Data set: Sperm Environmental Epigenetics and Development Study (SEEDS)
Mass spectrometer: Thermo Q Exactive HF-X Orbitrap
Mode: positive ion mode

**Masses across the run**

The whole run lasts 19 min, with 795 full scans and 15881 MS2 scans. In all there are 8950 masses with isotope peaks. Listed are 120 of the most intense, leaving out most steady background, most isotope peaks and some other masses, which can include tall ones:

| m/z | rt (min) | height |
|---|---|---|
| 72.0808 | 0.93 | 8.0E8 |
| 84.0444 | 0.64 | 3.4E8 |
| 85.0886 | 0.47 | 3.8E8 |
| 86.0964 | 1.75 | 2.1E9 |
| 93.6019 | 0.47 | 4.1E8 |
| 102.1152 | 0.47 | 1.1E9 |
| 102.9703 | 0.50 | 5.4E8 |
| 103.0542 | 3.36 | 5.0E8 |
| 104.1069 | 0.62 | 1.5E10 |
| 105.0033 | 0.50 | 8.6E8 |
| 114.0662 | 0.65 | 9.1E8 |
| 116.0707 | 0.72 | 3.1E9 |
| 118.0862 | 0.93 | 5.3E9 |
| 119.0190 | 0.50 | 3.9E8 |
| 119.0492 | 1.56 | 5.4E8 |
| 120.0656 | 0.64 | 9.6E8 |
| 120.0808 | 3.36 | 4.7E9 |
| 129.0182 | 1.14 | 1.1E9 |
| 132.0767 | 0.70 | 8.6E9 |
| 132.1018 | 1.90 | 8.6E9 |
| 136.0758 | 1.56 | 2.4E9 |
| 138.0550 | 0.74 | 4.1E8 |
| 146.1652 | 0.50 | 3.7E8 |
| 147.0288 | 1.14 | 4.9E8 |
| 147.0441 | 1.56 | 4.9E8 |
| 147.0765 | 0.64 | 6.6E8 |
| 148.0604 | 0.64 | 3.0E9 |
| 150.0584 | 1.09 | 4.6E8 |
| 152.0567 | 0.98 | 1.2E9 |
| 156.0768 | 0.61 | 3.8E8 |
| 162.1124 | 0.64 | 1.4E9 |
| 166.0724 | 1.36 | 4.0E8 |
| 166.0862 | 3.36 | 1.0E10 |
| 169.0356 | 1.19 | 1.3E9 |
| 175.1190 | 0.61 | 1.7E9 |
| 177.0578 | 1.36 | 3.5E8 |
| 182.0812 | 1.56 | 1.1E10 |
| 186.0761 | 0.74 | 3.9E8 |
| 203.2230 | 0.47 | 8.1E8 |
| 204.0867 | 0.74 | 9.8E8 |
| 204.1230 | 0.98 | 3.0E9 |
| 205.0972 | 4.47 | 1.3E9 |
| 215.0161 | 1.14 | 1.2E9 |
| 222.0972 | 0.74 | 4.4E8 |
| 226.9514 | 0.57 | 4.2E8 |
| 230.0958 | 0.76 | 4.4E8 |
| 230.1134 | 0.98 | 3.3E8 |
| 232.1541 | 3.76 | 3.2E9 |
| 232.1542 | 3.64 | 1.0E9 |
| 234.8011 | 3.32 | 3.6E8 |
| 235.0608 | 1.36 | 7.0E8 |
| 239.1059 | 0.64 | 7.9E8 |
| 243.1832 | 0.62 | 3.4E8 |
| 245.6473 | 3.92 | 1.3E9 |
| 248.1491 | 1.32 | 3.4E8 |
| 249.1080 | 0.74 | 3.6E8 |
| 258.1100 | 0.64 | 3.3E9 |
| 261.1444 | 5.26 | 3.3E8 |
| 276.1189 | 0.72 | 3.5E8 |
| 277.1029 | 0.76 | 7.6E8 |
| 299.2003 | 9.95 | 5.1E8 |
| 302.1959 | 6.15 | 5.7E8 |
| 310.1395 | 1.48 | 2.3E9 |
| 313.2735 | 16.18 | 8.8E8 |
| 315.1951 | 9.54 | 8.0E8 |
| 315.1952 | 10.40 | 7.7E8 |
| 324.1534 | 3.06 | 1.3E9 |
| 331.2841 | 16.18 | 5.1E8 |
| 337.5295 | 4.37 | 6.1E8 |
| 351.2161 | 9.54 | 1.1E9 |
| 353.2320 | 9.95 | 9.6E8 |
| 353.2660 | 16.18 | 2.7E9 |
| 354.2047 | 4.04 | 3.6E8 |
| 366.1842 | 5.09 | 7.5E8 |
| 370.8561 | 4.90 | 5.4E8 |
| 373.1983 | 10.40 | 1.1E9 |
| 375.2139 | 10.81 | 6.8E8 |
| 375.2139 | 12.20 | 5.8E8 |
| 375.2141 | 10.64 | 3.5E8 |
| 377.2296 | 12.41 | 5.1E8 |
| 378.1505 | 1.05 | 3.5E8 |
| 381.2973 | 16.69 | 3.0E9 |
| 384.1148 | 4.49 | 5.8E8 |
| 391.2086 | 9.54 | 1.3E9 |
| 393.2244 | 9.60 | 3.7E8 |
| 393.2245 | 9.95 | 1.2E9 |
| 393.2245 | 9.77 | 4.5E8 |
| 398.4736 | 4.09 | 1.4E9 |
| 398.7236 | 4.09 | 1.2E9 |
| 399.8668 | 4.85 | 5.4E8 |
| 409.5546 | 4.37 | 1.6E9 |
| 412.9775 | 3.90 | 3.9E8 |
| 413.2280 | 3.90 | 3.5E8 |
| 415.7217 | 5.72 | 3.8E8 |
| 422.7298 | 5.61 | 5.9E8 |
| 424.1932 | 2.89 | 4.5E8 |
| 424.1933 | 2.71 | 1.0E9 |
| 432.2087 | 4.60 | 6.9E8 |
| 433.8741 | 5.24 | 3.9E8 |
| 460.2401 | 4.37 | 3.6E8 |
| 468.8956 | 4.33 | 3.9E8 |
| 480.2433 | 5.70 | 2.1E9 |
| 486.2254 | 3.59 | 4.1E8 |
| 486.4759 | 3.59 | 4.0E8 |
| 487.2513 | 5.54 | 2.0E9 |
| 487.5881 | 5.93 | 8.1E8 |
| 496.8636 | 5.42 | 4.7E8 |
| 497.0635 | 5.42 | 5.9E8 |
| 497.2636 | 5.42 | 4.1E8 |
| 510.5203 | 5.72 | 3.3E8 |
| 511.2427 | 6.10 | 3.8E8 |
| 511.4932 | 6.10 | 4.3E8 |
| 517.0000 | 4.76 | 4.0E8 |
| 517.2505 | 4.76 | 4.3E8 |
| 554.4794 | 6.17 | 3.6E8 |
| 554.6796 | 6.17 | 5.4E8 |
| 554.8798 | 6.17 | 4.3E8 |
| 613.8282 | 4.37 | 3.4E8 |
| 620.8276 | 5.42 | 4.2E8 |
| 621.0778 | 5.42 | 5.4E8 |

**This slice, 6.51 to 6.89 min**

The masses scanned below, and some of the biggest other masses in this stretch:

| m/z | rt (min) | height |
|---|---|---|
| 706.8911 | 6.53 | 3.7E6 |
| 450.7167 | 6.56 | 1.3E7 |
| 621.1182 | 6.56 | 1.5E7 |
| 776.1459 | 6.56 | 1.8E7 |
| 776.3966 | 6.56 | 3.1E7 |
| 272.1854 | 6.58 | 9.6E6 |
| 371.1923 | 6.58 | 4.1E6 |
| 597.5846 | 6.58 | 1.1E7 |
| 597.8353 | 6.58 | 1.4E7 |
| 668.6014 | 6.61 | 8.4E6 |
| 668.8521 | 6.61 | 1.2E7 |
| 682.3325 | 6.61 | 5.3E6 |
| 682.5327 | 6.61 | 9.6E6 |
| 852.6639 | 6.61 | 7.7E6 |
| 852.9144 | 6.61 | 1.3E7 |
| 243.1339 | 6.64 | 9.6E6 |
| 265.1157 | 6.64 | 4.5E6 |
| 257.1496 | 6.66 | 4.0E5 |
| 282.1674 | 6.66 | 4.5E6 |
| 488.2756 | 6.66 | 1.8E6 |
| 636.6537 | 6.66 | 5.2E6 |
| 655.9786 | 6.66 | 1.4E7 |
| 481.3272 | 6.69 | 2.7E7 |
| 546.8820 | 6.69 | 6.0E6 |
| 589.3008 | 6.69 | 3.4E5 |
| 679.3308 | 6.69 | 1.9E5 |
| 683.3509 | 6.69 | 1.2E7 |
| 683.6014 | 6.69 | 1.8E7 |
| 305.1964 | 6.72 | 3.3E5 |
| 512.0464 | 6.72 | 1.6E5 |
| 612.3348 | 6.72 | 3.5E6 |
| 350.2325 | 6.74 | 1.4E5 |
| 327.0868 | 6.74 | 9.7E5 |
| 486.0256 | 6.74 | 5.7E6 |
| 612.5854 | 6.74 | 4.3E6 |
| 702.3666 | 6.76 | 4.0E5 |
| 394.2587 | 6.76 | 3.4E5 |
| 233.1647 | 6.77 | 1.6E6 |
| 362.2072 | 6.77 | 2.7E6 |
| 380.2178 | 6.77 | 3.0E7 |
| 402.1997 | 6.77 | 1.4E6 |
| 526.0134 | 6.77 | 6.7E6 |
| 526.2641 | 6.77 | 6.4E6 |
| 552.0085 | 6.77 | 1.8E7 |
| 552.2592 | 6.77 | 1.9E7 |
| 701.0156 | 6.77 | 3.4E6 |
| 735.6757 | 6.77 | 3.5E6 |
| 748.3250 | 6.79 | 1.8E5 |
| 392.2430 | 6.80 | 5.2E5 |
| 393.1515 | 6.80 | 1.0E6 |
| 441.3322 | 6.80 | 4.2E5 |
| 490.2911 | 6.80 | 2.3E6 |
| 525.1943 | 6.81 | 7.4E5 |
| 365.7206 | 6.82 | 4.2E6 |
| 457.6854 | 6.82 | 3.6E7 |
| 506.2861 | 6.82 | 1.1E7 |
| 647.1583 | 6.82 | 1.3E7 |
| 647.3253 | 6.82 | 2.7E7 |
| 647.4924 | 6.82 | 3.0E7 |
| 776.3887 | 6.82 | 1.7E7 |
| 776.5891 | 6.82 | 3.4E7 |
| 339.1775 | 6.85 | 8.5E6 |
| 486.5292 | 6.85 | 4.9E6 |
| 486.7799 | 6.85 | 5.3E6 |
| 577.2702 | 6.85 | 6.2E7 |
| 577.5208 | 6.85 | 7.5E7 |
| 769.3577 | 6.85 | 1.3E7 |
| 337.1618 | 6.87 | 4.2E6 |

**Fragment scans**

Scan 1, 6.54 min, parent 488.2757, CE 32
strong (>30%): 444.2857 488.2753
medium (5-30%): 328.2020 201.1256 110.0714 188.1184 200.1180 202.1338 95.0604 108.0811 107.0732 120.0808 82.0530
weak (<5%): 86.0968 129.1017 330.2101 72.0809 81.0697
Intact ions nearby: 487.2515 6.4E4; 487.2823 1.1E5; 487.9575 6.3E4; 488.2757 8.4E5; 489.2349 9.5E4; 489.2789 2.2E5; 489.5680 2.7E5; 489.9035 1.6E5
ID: Tentative composition C26H38N3O6+. This ion alone may not settle the call. Estimated probability 0.83.
Fragment ions:
488.2753 precursor
444.2857 C25H38N3O4+ loss of CO2
328.2020 C19H26N3O2+ loss of C7H12O4
202.1338 C12H16N3+
201.1256 C12H15N3+•
200.1180 C12H14N3+
188.1184 C11H14N3+
129.1017 C6H13N2O+
120.0808 C8H10N+
110.0714 C5H8N3+
108.0811 C7H10N+
95.0604 C5H7N2+
86.0968 C5H12N+
81.0697 C6H9+
72.0809 C4H10N+

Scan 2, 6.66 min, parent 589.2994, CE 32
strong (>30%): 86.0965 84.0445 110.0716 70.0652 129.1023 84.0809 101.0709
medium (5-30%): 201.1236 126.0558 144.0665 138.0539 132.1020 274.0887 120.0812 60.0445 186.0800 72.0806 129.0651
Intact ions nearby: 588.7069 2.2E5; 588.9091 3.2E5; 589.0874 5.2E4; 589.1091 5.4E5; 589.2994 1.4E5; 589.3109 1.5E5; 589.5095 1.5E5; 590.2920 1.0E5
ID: Low-mass fragments fit 132.1020 C6H14NO2+, 129.1023 C6H13N2O+, 120.0812 C8H10N+, 110.0716 C5H8N3+, 101.0709 C4H9N2O+, 86.0965 C5H12N+, 84.0809 C5H10N+, 84.0445 C4H6NO+, 72.0806 C4H10N+, 70.0652 C4H8N+, 60.0445 C2H6NO+. The spectrum may be mixed.

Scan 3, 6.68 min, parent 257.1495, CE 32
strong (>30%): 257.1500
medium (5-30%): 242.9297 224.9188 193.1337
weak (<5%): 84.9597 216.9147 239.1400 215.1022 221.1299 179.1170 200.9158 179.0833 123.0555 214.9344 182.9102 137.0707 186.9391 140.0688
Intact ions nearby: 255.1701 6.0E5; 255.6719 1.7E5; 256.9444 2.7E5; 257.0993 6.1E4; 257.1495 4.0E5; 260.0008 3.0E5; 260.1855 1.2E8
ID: Neutral losses: H2O to 239.1400, C3H6 to 215.1022, CH2O2 + H2O to 193.1337. Low-mass fragments fit 137.0707 C7H9N2O+, 123.0555 C6H7N2O+.

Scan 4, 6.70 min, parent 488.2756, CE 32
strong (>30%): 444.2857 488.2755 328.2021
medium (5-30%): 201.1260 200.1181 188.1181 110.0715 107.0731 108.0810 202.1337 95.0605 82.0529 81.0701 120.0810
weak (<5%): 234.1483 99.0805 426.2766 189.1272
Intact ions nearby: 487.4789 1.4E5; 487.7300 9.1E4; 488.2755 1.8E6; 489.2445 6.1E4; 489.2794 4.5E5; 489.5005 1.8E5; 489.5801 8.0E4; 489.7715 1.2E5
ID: The ion is C26H38N3O6+. This ion alone may not settle the call. Estimated probability 0.94.
Fragment ions:
488.2755 precursor
444.2857 C25H38N3O4+ loss of CO2
328.2021 C19H26N3O2+ loss of C7H12O4
202.1337 C12H16N3+
201.1260 C12H15N3+•
200.1181 C12H14N3+
188.1181 C11H14N3+
120.0810 C8H10N+
110.0715 C5H8N3+
108.0810 C7H10N+
107.0731 C7H9N+•
95.0605 C5H7N2+
81.0701 C6H9+

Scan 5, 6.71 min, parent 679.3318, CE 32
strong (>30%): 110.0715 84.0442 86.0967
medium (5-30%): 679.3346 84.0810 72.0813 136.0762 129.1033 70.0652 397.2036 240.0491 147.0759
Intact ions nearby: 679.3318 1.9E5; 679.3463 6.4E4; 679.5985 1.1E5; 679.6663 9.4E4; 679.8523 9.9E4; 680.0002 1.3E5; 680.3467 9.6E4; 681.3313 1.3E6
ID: Low-mass fragments fit 136.0762 C8H10NO+, 110.0715 C5H8N3+, 86.0967 C5H12N+, 84.0810 C5H10N+, 84.0442 C4H6NO+, 72.0813 C4H10N+, 70.0652 C4H8N+. The spectrum may be mixed.

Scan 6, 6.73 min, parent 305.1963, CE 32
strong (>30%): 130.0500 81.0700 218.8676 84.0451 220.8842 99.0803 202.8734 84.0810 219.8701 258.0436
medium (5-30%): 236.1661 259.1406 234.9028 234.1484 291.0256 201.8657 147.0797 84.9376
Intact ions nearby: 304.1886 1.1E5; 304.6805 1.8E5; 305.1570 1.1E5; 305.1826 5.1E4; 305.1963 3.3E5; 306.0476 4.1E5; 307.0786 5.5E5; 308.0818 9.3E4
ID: Low-mass fragments fit 99.0803 C6H11O+, 84.0810 C5H10N+, 81.0700 C6H9+. The spectrum may be mixed.

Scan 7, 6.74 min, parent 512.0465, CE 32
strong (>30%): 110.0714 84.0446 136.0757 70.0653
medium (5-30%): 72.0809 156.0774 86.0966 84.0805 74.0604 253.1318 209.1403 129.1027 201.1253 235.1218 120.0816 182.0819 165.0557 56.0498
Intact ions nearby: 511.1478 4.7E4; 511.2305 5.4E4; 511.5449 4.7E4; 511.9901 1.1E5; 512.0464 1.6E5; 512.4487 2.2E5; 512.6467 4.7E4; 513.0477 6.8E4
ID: Low-mass fragments fit 136.0757 C8H10NO+, 129.1027 C6H13N2O+, 110.0714 C5H8N3+, 86.0966 C5H12N+, 84.0805 C5H10N+, 84.0446 C4H6NO+, 74.0604 C3H8NO+, 72.0809 C4H10N+, 70.0653 C4H8N+, 56.0498 C3H6N+. The spectrum may be mixed.

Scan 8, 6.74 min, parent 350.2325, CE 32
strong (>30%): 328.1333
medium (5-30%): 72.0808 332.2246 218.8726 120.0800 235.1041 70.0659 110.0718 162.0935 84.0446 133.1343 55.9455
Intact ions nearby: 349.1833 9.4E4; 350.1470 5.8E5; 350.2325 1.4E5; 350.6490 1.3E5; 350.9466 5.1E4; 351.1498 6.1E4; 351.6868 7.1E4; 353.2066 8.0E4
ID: Tentative composition C20H32NO4+. Much of the strong signal is not assigned to this ion. The spectrum may be mixed.

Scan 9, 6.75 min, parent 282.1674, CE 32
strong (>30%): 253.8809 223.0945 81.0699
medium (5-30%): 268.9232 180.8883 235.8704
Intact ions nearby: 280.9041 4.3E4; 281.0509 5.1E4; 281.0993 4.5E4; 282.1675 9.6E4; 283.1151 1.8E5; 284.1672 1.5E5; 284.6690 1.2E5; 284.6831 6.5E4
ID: Tentative composition C13H25NNaO4+. A better scan would help confirm this.

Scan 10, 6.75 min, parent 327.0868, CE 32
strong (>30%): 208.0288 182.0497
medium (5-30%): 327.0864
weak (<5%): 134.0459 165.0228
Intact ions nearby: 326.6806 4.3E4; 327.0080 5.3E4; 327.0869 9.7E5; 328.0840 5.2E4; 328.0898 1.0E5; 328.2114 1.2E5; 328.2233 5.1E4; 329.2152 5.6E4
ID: [M+H]+ of C11H14N6O4S; best candidate, uncertain: CSc1nc(NC(=O)NC(C(=O)O)C(C)O)c2[nH]cnc2n1. Estimated probability 0.56.
Fragment ions:
327.0864 precursor
208.0288 C7H6N5OS+ loss of C4H9NO3
182.0497 C6H8N5S+ loss of C5H7NO4
Structure candidates for C11H14N6O4S [M+H]+, most likely first:
CSc1nc(NC(=O)NC(C(=O)O)C(C)O)c2[nH]cnc2n1: 56%
something else: 44%

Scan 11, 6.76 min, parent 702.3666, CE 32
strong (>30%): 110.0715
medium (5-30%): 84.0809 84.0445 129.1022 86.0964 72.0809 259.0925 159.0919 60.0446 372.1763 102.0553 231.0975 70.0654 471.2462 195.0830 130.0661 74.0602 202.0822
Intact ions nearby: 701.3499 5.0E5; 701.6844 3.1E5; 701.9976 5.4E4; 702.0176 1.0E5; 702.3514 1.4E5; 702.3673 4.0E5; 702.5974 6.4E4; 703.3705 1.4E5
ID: Tentative composition C30H52N7O12+. This ion alone may not settle the call. Estimated probability 0.72. The spectrum may be mixed.
Fragment ions:
471.2462 C21H35N4O8+
259.0925 C10H15N2O6+
231.0975 C9H15N2O5+
202.0822 C7H12N3O4+
159.0919 C10H11N2+
130.0661 C9H8N+
129.1022 C6H13N2O+
110.0715 C5H8N3+
102.0553 C4H8NO2+
86.0964 C5H12N+
84.0809 C5H10N+
84.0445 C4H6NO+
74.0602 C3H8NO+
72.0809 C4H10N+
70.0654 C4H8N+
60.0446 C2H6NO+

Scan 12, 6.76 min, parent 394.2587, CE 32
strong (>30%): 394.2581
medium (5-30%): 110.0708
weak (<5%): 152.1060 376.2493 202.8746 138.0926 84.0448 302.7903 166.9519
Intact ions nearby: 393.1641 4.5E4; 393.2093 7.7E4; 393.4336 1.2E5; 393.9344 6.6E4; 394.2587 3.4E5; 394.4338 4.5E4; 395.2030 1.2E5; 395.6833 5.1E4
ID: The ion is C22H36NO5+. A better scan would help confirm this.

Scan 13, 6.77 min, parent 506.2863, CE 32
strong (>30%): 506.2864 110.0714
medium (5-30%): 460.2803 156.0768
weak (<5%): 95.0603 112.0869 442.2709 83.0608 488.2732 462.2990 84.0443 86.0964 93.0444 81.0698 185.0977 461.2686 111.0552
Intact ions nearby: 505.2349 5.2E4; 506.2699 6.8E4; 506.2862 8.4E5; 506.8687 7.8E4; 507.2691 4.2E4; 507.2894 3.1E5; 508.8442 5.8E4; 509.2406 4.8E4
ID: Ion C26H40N3O7+, likely [M+H]+ of C26H39N3O7; structure open. Estimated probability 0.86.
Fragment ions:
506.2864 precursor
460.2803 C25H38N3O5+ loss of CH2O2
442.2709 C25H36N3O4+ loss of CH2O2 + H2O
156.0768 C6H10N3O2+
112.0869 C5H10N3+
110.0714 C5H8N3+
95.0603 C5H7N2+
84.0443 C4H6NO+
83.0608 C4H7N2+

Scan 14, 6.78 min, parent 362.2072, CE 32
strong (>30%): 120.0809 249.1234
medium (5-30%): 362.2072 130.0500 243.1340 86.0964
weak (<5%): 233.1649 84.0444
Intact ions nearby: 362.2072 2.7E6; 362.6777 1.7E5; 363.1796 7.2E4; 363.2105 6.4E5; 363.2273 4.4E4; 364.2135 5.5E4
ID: Tentative composition C19H28N3O4+. Estimated probability 0.66.
Fragment ions:
362.2072 precursor
249.1234 C13H17N2O3+ loss of C6H11NO
243.1340 C11H19N2O4+ loss of C8H9N
130.0500 C5H8NO3+
120.0809 C8H10N+
86.0964 C5H12N+

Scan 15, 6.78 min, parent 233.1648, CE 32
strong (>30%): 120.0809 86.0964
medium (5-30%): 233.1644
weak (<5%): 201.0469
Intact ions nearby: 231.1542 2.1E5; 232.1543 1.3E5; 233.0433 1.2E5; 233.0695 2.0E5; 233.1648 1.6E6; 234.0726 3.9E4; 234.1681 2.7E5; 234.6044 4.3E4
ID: Ion C14H21N2O+, likely [M+H]+ of C14H20N2O; structure open. Estimated probability 0.76.
Fragment ions:
233.1644 precursor
120.0809 C8H10N+ loss of C6H11NO
86.0964 C5H12N+ loss of C9H9NO
Structure candidates for C14H20N2O [M+H]+, most likely first:
2-amino-3-phenyl-1-piperidin-1-ylpropan-1-one, NC(Cc1ccccc1)C(=O)N1CCCCC1: 26%
something else: 74%

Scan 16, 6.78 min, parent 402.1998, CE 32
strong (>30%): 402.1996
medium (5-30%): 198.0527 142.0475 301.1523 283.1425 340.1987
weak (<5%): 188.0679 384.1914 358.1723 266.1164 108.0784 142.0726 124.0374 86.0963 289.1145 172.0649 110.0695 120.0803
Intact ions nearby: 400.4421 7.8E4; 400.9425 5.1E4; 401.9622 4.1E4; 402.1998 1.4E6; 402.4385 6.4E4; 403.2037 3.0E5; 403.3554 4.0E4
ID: Ion C19H29N3NaO5+, likely [M+Na]+ of C19H29N3O5; structure open. Estimated probability 0.99. Likely class: Polypeptides.
Fragment ions:
402.1996 precursor
340.1987 C18H27N3NaO2+ loss of CH2O3
301.1523 C15H22N2NaO3+ loss of C4H7NO2
283.1425 C15H20N2NaO2+ loss of C4H9NO3
198.0527 C10H9NNaO2+
188.0679 C9H11NNaO2+
142.0475 C4H9NNaO3+
Structure candidates for C19H29N3O5 [M+Na]+, most likely first:
Leu-Phe-Thr, CC(C)CC(N)C(=O)NC(Cc1ccccc1)C(=O)NC(C(=O)O)C(C)O: 7%
Ile-Phe-Thr, CCC(C)C(N)C(=O)NC(Cc1ccccc1)C(=O)NC(C(=O)O)C(C)O: 4%
something else: 89%

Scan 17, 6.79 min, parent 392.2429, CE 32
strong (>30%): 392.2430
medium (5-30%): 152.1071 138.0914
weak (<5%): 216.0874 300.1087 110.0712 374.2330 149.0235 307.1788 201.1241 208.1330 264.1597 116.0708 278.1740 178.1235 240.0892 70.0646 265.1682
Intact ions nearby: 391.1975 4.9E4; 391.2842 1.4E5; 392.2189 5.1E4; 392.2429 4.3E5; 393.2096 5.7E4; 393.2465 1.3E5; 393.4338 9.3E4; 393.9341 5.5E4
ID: Tentative composition C22H34NO5+. Estimated probability 0.58.
Fragment ions:
392.2430 precursor
374.2330 C22H32NO4+ loss of H2O
307.1788 C17H25NO4+•
264.1597 C15H22NO3+ loss of C7H12O2
216.0874 C9H14NO5+ loss of C13H20
208.1330 C12H18NO2+ loss of C10H16O3
178.1235 C11H16NO+
152.1071 C9H14NO+
149.0235 C8H5O3+
138.0914 C8H12NO+
116.0708 C5H10NO2+
70.0646 C4H8N+

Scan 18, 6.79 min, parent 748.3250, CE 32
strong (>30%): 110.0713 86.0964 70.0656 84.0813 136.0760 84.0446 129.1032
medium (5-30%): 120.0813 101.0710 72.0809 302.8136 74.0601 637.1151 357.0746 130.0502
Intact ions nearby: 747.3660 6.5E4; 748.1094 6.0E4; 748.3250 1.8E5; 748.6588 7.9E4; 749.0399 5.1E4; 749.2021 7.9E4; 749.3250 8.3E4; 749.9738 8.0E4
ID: Low-mass fragments fit 136.0760 C8H10NO+, 130.0502 C5H8NO3+, 120.0813 C8H10N+, 110.0713 C5H8N3+, 101.0710 C4H9N2O+, 86.0964 C5H12N+, 84.0813 C5H10N+, 84.0446 C4H6NO+, 74.0601 C3H8NO+, 72.0809 C4H10N+, 70.0656 C4H8N+. The spectrum may be mixed.

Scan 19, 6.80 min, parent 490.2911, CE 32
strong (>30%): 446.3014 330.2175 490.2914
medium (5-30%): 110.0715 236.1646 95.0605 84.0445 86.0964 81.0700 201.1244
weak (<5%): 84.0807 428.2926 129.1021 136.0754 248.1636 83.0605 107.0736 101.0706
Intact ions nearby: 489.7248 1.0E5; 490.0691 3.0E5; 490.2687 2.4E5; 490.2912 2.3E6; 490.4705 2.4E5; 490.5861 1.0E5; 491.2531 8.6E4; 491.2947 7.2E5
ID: The ion is C26H40N3O6+. May be an in-source fragment. Estimated probability 0.96.
Fragment ions:
490.2914 precursor
446.3014 C25H40N3O4+ loss of CO2
428.2926 C25H38N3O3+ loss of CH2O3
330.2175 C19H28N3O2+ loss of C7H12O4
236.1646 C14H22NO2+
201.1244 C9H17N2O3+
129.1021 C6H13N2O+
110.0715 C5H8N3+
95.0605 C5H7N2+
86.0964 C5H12N+
84.0807 C5H10N+
84.0445 C4H6NO+
81.0700 C6H9+

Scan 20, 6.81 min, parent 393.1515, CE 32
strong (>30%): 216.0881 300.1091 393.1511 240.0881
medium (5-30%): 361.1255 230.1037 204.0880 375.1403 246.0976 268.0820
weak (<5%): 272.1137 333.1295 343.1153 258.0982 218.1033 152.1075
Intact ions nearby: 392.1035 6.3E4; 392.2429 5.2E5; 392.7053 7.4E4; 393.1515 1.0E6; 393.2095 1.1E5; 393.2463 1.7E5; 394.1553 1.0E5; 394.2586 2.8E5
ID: [M+H]+ of C16H20N6O6; best candidate, uncertain: COC(=O)NC(C(=O)OC)C(O)Cc1c(C)nc2n(C)c3nc[nH]c3c(=O)n12. Estimated probability 0.67. Likely class: Carboxylic acids and derivatives.
Fragment ions:
393.1511 precursor
375.1403 C16H19N6O5+ loss of H2O
361.1255 C15H17N6O5+ loss of CH4O
343.1153 C15H15N6O4+
300.1091 C14H14N5O3+ loss of C2H7NO3
268.0820 C12H14NO6+ loss of C4H7N5
246.0976 C10H16NO6+ loss of C6H5N5
240.0881 C12H10N5O+ loss of C4H11NO5
230.1037 C11H12N5O+ loss of C5H9NO5
216.0881 C10H10N5O+ loss of C6H11NO5
204.0880 C9H10N5O+ loss of C7H11NO5
Structure candidates for C16H20N6O6 [M+H]+, most likely first:
COC(=O)NC(C(=O)OC)C(O)Cc1c(C)nc2n(C)c3nc[nH]c3c(=O)n12: 67%
COC(=O)NC(CC(O)c1c(C)nc2n(C)c3nc[nH]c3c(=O)n12)C(=O)OC (in silico): 3%
something else: 30%

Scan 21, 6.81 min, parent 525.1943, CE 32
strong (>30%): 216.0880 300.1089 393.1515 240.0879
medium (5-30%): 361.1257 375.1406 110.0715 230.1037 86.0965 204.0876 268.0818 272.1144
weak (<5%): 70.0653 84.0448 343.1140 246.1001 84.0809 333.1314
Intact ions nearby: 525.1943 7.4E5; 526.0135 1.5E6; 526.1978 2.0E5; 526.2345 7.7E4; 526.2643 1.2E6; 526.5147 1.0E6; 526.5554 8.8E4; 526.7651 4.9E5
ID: [M+H]+ of C21H28N6O10; best candidate, uncertain: COC(=O)NC(C(=O)OC)C(O)Cc1c(C)nc2n(C)c3c(ncn3C3OC(CO)C(O)C3O)c(=O)n12. Estimated probability 0.57.
Fragment ions:
393.1515 C16H21N6O6+ loss of C5H8O4
272.1144 C13H14N5O2+
268.0818 C12H14NO6+
240.0879 C12H10N5O+
230.1037 C11H12N5O+
216.0880 C10H10N5O+
110.0715 C5H8N3+
86.0965 C5H12N+
84.0448 C4H6NO+
70.0653 C4H8N+
Structure candidates for C21H28N6O10 [M+H]+, most likely first:
COC(=O)NC(C(=O)OC)C(O)Cc1c(C)nc2n(C)c3c(ncn3C3OC(CO)C(O)C3O)c(=O)n12: 57%
something else: 43%

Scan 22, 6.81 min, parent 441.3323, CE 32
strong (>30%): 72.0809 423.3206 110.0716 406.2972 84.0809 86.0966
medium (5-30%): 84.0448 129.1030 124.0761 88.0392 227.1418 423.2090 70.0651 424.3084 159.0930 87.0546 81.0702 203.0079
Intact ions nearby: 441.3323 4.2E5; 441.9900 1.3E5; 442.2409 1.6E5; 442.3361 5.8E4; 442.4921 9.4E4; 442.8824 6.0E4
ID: Low-mass fragments fit 124.0761 C7H10NO+, 110.0716 C5H8N3+, 88.0392 C3H6NO2+, 86.0966 C5H12N+, 84.0809 C5H10N+, 84.0448 C4H6NO+, 81.0702 C6H9+, 72.0809 C4H10N+, 70.0651 C4H8N+.

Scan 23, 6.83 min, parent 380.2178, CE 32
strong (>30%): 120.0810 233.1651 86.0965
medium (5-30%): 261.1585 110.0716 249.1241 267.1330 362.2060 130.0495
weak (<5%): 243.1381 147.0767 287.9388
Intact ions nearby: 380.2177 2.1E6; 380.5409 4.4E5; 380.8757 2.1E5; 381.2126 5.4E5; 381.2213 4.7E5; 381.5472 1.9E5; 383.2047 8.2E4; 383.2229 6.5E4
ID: Appears at about the same time as scan 16, and together they fit one molecule, C19H29N3O5, as [M+Na]+ there and [M+H]+ here. The ion is then C19H30N3O5+.
Fragment ions:
249.1241 C13H17N2O3+ loss of C6H13NO2
233.1651 C14H21N2O+ loss of C5H9NO4
130.0495 C5H8NO3+
120.0810 C8H10N+
110.0716 C5H8N3+
86.0965 C5H12N+
Structure candidates for C19H29N3O5 [M+H]+, most likely first:
Ile-Phe-Thr, CCC(C)C(N)C(=O)NC(Cc1ccccc1)C(=O)NC(C(=O)O)C(C)O: 22%
Leu-Phe-Thr, CC(C)CC(N)C(=O)NC(Cc1ccccc1)C(=O)NC(C(=O)O)C(C)O: 19%
something else: 59%

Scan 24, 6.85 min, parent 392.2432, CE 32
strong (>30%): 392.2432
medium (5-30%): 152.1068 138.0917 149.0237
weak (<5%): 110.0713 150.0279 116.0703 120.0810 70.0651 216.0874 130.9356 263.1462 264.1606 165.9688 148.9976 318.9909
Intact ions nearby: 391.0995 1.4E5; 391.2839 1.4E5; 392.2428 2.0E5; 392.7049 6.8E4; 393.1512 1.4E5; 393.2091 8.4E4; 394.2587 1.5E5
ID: Tentative composition C22H34NO5+. Estimated probability 0.79.
Fragment ions:
392.2432 precursor
216.0874 C9H14NO5+ loss of C13H20
152.1068 C9H14NO+
149.0237 C8H5O3+
138.0917 C8H12NO+
120.0810 C8H10N+
116.0703 C5H10NO2+
70.0651 C4H8N+

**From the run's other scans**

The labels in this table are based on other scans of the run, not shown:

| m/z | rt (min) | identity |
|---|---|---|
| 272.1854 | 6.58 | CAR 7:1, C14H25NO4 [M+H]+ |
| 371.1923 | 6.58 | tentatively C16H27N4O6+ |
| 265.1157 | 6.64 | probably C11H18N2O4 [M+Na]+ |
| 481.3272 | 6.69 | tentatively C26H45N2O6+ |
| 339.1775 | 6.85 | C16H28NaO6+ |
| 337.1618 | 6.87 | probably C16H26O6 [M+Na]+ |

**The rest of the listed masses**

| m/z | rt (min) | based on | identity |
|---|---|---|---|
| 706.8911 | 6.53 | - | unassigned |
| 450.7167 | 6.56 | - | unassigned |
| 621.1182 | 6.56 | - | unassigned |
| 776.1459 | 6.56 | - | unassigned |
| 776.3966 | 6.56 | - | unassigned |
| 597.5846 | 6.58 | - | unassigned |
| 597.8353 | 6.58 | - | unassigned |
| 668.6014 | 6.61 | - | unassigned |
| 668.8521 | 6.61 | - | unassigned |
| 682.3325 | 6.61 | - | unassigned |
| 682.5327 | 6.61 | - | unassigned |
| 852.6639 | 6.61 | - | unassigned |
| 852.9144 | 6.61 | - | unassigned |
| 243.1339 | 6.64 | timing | probably [M+H]+ of the molecule that gives 265.1157 (C11H18N2O4) |
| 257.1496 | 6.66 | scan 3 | unassigned |
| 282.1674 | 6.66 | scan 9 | tentatively C13H25NNaO4+ |
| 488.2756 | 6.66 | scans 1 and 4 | tentatively C26H38N3O6+ |
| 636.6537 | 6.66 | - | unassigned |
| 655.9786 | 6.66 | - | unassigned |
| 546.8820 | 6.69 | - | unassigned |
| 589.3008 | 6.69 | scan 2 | unassigned |
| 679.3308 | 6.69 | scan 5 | unassigned |
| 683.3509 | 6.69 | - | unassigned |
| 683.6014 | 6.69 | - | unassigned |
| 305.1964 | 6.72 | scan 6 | unassigned |
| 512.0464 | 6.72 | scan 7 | unassigned |
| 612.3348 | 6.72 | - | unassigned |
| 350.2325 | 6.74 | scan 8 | tentatively C20H32NO4+ (the spectrum may be mixed) |
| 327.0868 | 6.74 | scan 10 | tentatively CSc1nc(NC(=O)NC(C(=O)O)C(C)O)c2[nH]cnc2n1, C11H14N6O4S [M+H]+ |
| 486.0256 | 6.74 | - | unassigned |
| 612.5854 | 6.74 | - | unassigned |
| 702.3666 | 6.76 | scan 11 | tentatively C30H52N7O12+ (the spectrum may be mixed) |
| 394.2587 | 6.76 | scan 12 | probably C22H36NO5+ |
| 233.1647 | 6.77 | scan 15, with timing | C14H21N2O+, probably an in-source fragment of the molecule that gives 380.2178 (C19H29N3O5) |
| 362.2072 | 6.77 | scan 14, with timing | probably [M+H-H2O]+ of the molecule that gives 380.2178 (C19H29N3O5) |
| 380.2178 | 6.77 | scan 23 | probably C19H29N3O5 [M+H]+ |
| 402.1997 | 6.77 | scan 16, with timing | probably [M+Na]+ of the molecule that gives 380.2178 (C19H29N3O5) |
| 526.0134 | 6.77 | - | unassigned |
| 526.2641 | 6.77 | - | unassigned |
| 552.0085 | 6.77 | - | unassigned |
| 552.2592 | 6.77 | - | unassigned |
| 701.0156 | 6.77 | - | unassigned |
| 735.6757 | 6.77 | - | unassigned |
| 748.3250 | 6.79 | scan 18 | unassigned |
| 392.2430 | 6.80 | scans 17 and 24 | tentatively C22H34NO5+ |
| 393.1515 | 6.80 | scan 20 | tentatively COC(=O)NC(C(=O)OC)C(O)Cc1c(C)nc2n(C)c3nc[nH]c3c(=O)n12, C16H20N6O6 [M+H]+ |
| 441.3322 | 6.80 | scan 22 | unassigned |
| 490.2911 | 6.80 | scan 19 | probably C26H40N3O6+ |
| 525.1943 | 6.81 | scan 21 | tentatively COC(=O)NC(C(=O)OC)C(O)Cc1c(C)nc2n(C)c3c(ncn3C3OC(CO)C(O)C3O)c(=O)n12, C21H28N6O10 [M+H]+ |
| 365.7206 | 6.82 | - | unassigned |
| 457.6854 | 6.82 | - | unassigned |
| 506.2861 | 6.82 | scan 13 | probably C26H39N3O7 [M+H]+ |
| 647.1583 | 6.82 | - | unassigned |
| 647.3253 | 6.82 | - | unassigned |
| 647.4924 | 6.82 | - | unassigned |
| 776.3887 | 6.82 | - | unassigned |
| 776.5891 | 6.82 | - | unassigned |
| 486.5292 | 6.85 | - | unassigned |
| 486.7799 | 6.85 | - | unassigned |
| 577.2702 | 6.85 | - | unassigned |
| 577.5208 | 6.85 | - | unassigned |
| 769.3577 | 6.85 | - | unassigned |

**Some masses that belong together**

- At 6.64 min, 2 masses probably come from one molecule, C11H18N2O4: 265.1157 [M+Na]+ and 243.1339 [M+H]+.
- At 6.77 min, 4 masses probably come from one molecule, C19H29N3O5: 380.2178 [M+H]+, 402.1997 [M+Na]+, 362.2072 [M+H-H2O]+ and 233.1647 fragment.